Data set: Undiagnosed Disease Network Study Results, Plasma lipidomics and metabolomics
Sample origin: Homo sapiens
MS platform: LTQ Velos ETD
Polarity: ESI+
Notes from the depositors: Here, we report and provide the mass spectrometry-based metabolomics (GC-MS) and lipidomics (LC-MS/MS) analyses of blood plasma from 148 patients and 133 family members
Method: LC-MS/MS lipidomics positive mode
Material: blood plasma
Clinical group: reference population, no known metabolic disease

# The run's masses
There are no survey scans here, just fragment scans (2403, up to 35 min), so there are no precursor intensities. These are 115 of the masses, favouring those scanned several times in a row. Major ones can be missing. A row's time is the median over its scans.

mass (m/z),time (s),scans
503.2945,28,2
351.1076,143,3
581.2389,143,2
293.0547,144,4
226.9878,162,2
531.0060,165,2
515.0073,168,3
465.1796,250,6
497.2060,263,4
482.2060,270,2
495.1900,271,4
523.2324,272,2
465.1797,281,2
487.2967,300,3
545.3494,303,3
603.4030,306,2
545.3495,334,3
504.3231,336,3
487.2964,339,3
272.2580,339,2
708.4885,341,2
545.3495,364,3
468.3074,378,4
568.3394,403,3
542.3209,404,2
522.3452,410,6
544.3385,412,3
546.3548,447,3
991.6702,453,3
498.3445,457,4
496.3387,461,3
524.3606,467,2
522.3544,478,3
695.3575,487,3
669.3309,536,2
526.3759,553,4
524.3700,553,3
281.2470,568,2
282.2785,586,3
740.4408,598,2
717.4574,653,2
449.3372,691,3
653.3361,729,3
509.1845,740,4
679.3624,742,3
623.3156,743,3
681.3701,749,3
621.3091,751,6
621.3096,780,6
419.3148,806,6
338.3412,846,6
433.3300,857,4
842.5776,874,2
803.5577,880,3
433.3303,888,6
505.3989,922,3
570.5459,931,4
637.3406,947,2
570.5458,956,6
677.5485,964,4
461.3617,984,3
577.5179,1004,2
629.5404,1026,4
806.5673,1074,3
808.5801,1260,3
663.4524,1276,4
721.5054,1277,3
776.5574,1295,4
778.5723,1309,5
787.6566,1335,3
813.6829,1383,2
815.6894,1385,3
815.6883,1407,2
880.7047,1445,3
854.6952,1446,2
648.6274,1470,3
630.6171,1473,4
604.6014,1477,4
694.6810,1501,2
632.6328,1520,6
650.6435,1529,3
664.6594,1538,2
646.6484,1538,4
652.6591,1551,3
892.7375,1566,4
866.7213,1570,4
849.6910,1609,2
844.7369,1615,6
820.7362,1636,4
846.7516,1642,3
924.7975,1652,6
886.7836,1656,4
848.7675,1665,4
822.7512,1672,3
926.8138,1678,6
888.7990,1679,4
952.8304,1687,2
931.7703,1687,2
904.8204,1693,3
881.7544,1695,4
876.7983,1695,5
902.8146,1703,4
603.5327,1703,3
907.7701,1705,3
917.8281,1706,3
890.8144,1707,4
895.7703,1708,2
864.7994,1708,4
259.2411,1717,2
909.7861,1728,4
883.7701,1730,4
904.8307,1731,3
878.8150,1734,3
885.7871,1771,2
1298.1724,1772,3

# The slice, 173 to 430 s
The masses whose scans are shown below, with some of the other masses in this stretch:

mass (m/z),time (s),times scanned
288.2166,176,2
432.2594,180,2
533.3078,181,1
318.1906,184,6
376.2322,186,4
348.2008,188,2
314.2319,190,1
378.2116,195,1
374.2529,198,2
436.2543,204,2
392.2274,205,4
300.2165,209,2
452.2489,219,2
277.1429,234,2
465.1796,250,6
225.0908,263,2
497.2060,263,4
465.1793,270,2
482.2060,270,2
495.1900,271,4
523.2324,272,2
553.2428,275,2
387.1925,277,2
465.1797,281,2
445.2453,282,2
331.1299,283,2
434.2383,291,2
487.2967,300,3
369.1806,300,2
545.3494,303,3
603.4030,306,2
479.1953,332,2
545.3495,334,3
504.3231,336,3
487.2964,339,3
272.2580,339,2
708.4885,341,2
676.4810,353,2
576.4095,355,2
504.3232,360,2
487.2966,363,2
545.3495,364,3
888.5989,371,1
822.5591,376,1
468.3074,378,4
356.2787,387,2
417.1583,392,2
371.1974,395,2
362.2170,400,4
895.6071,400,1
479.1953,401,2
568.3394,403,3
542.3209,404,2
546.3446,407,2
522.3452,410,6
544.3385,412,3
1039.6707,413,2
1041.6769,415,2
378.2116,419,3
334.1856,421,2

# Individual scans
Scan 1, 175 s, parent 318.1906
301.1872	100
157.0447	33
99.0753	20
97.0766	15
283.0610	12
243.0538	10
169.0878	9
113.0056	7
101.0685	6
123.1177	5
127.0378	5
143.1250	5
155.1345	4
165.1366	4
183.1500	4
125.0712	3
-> Composition C15H28NO6+; not identified further. A better scan would help confirm this.
Annotated peaks: m/z 127.0378 C6H7O3+

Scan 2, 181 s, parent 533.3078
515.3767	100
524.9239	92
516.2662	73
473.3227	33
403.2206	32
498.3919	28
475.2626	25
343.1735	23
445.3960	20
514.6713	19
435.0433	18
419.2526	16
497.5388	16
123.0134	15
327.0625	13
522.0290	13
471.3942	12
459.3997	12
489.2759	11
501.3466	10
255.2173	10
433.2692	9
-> Tentative composition C28H46NaO8+. A better scan would help confirm this.

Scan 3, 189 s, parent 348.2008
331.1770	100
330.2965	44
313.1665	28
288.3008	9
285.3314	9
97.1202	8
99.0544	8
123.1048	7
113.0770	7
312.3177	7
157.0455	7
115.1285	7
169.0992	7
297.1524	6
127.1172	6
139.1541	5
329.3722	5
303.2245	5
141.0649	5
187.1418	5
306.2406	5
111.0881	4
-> Tentative composition C16H30NO7+. A better scan would help confirm this.

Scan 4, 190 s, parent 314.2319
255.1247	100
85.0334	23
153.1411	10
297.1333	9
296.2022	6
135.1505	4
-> Composition C17H32NO4+; not identified further. A better scan would help confirm this. Some main peaks are unassigned, so the spectrum may be mixed.

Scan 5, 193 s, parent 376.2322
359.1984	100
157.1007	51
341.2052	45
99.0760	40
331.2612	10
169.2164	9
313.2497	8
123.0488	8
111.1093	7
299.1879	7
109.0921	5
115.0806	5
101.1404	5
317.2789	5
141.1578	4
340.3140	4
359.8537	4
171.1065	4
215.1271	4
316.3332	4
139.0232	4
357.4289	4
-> Composition C18H34NO7+; not identified further. A better scan would help confirm this. Some main peaks are unassigned, so the spectrum may be mixed.

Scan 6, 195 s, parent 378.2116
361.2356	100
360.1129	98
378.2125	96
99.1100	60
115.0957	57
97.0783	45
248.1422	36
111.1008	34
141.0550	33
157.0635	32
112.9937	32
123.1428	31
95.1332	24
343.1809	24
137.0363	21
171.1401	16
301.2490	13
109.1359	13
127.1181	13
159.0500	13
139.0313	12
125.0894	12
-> Tentative composition C17H32NO8+. A better scan would help confirm this. Some main peaks are unassigned, so the spectrum may be mixed.

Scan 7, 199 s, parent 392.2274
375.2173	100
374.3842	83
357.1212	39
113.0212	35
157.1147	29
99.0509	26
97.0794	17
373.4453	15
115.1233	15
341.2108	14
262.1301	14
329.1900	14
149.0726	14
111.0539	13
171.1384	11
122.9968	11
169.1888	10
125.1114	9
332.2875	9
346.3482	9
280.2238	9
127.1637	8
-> Low-mass fragments fit 171.1384 C10H19O2+, 115.1233 C6H15N2+.

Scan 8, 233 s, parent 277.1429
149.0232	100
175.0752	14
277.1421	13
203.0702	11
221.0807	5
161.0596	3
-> Likely formula C16H20O4 ([M+H]+, ion C16H21O4+).
Annotated peaks: m/z 277.1421 C16H21O4+ precursor; m/z 221.0807 C12H13O4+ (loss of C4H8); m/z 203.0702 C12H11O3+ (loss of C4H10O); m/z 175.0752 C11H11O2+; m/z 149.0232 C8H5O3+

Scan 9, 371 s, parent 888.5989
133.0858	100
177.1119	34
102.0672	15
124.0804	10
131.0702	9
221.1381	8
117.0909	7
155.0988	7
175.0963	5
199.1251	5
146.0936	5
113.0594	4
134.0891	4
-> Low-mass fragments fit 133.0858 C6H13O3+, 131.0702 C6H11O3+, 117.0909 C6H13O2+. Possible markers: 133.0858 (polyethylene glycol unit).

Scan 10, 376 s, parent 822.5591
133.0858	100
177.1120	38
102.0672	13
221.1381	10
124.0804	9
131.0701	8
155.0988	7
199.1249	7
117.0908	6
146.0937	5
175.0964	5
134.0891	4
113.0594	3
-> Low-mass fragments fit 133.0858 C6H13O3+, 131.0701 C6H11O3+, 117.0908 C6H13O2+. Possible markers: 133.0858 (polyethylene glycol unit).

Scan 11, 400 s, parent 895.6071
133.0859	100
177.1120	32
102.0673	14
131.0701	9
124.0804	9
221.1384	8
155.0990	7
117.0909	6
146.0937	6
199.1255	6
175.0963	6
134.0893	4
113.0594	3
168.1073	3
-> Low-mass fragments fit 133.0859 C6H13O3+, 131.0701 C6H11O3+, 117.0909 C6H13O2+. Possible markers: 133.0859 (polyethylene glycol unit).

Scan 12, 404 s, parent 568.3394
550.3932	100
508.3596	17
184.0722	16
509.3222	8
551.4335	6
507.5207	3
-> Tentative composition C30H51NO7P+. Some main peaks are unassigned, so the spectrum may be mixed.

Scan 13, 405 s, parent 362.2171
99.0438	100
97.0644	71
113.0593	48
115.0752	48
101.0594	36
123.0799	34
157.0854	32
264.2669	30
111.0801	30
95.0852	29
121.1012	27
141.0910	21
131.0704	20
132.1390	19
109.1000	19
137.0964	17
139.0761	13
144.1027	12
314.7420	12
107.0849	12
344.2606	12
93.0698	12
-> Likely formula C17H28O7 ([M+NH4]+, ion C17H32NO7+).
Annotated peaks: m/z 157.0854 C8H13O3+; m/z 141.0910 C8H13O2+; m/z 139.0761 C8H11O2+; m/z 137.0964 C9H13O+; m/z 131.0704 C6H11O3+; m/z 123.0799 C8H11O+; m/z 121.1012 C9H13+; m/z 115.0752 C6H11O2+; m/z 113.0593 C6H9O2+; m/z 111.0801 C7H11O+; m/z 107.0849 C8H11+; m/z 101.0594 C5H9O2+; m/z 99.0438 C5H7O2+; m/z 97.0644 C6H9O+; m/z 95.0852 C7H11+; m/z 93.0698 C7H9+

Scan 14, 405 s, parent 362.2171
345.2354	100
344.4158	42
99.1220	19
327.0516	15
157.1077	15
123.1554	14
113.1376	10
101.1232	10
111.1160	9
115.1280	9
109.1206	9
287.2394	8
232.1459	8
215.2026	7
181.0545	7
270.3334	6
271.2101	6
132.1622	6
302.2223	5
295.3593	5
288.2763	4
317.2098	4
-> Composition C17H32NO7+; not identified further. A better scan would help confirm this.

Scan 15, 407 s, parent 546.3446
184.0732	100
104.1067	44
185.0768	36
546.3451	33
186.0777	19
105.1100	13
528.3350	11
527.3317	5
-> Mass differences fit H2O to 528.3350. Low-mass fragments fit 104.1067 C5H14NO+. Possible markers: 104.1067 (choline).

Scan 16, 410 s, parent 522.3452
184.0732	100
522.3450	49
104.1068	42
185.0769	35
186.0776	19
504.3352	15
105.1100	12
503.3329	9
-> Probably LPC 18:2, C26H50NO7P, as [M+H]+. The selected precursor is its M+2 isotope peak.

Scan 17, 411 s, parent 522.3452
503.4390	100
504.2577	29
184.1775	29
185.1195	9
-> Composition C26H51NO7P+; not identified further. The selected precursor is its M+2 isotope peak.

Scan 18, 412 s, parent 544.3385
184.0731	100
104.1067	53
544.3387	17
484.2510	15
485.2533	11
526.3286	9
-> Probably LPC 20:4, C28H50NO7P, as [M+H]+.
Annotated peaks: m/z 544.3387 C28H51NO7P+ precursor; m/z 526.3286 C28H49NO6P+ (loss of H2O); m/z 184.0731 C5H15NO4P+; m/z 104.1067 C5H14NO+

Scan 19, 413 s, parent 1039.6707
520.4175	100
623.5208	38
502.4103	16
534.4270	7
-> Tentative composition C52H101N2O14P2+. A better scan would help confirm this. Some main peaks are unassigned, so the spectrum may be mixed.

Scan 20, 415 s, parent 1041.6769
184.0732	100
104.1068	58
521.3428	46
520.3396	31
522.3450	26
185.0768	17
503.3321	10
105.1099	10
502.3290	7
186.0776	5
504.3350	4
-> Tentative composition C52H101N2O14P2+. The selected precursor is its M+2 isotope peak.

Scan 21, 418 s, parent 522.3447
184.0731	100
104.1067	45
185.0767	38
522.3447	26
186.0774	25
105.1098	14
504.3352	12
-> Mass differences fit H2O to 504.3352. Low-mass fragments fit 104.1067 C5H14NO+. Possible markers: 104.1067 (choline).

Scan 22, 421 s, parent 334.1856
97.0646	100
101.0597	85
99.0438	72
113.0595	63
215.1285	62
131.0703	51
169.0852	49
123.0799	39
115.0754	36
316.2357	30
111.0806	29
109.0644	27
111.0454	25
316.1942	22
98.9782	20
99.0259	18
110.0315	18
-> Likely formula C15H24O7 ([M+NH4]+, ion C15H28NO7+). A better scan would help confirm this.
Annotated peaks: m/z 169.0852 C9H13O3+; m/z 131.0703 C6H11O3+; m/z 123.0799 C8H11O+; m/z 115.0754 C6H11O2+; m/z 113.0595 C6H9O2+; m/z 111.0806 C7H11O+; m/z 109.0644 C7H9O+; m/z 101.0597 C5H9O2+; m/z 99.0438 C5H7O2+; m/z 97.0646 C6H9O+

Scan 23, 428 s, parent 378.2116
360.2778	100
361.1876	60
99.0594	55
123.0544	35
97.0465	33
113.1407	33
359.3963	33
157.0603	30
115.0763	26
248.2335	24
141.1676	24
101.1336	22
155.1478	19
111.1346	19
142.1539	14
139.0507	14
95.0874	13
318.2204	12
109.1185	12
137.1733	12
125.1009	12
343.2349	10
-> Tentative composition C17H32NO8+. A better scan would help confirm this.

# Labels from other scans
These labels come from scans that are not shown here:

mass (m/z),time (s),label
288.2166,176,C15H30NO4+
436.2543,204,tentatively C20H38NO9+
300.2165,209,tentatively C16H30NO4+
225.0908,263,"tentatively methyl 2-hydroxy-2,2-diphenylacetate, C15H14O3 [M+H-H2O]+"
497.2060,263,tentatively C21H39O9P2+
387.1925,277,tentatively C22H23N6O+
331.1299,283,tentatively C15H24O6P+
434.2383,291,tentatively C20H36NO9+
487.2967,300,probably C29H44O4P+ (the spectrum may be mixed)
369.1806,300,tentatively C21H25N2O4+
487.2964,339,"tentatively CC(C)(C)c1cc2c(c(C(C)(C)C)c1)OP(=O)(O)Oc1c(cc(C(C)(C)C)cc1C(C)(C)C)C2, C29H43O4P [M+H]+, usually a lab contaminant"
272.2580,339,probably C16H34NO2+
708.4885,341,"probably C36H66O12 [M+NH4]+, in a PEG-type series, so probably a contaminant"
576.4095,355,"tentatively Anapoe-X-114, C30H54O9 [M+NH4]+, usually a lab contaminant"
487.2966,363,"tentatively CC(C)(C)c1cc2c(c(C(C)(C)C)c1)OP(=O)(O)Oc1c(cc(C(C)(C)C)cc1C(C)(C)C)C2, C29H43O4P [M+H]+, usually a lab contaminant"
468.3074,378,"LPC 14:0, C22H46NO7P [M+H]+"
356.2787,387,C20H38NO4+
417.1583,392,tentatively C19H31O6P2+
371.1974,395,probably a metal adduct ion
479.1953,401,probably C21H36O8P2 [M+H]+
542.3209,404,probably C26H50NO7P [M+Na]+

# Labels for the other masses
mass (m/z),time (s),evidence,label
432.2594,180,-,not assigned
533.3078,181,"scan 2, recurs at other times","tentatively C28H46NaO8+ (perhaps background, or a peak's tail)"
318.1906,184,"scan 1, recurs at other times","probably C15H28NO6+ (perhaps background, or a peak's tail)"
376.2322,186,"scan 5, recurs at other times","probably C18H34NO7+ (the spectrum may be mixed) (perhaps background, or a peak's tail)"
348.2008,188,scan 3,tentatively C16H30NO7+
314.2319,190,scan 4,probably C17H32NO4+ (the spectrum may be mixed)
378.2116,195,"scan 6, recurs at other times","tentatively C17H32NO8+ (the spectrum may be mixed) (perhaps background, or a peak's tail)"
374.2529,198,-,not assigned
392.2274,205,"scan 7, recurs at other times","not assigned (perhaps background, or a peak's tail)"
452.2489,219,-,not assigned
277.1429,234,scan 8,probably C16H20O4 [M+H]+
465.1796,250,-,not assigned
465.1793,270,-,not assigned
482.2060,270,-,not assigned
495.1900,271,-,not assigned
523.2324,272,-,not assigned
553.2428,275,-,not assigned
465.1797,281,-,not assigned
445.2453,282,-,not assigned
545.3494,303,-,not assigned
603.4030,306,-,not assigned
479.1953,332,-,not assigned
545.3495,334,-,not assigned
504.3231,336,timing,"probably [M+NH4]+ of the molecule that gives 487.2964 (C29H43O4P), usually a lab contaminant"
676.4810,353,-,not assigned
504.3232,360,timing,"probably [M+NH4]+ of the molecule that gives 487.2966 (C29H43O4P), usually a lab contaminant"
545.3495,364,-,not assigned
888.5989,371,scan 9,not assigned
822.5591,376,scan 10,not assigned
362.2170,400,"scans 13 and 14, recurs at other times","probably C17H28O7 [M+NH4]+ (perhaps background, or a peak's tail)"
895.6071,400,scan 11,not assigned
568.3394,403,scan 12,tentatively C30H51NO7P+ (the spectrum may be mixed)
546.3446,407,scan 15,not assigned
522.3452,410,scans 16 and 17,perhaps an isotope peak of C26H51NO7P+
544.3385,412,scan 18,"likely LPC 20:4, C28H50NO7P [M+H]+"
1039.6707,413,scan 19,tentatively C52H101N2O14P2+ (the spectrum may be mixed)
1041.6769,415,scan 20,perhaps an isotope peak of C52H101N2O14P2+
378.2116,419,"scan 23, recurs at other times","tentatively C17H32NO8+ (perhaps background, or a peak's tail)"
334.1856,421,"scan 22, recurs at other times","probably C15H24O7 [M+NH4]+ (perhaps background, or a peak's tail)"

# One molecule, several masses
- At 339 s, 2 masses probably come from one molecule, tentatively CC(C)(C)c1cc2c(c(C(C)(C)C)c1)OP(=O)(O)Oc1c(cc(C(C)(C)C)cc1C(C)(C)C)C2 (C29H43O4P), usually a lab contaminant: 487.2964 [M+H]+ and 504.3231 [M+NH4]+.
- At 363 s, 2 masses probably come from one molecule, tentatively CC(C)(C)c1cc2c(c(C(C)(C)C)c1)OP(=O)(O)Oc1c(cc(C(C)(C)C)cc1C(C)(C)C)C2 (C29H43O4P), usually a lab contaminant: 487.2966 [M+H]+ and 504.3232 [M+NH4]+.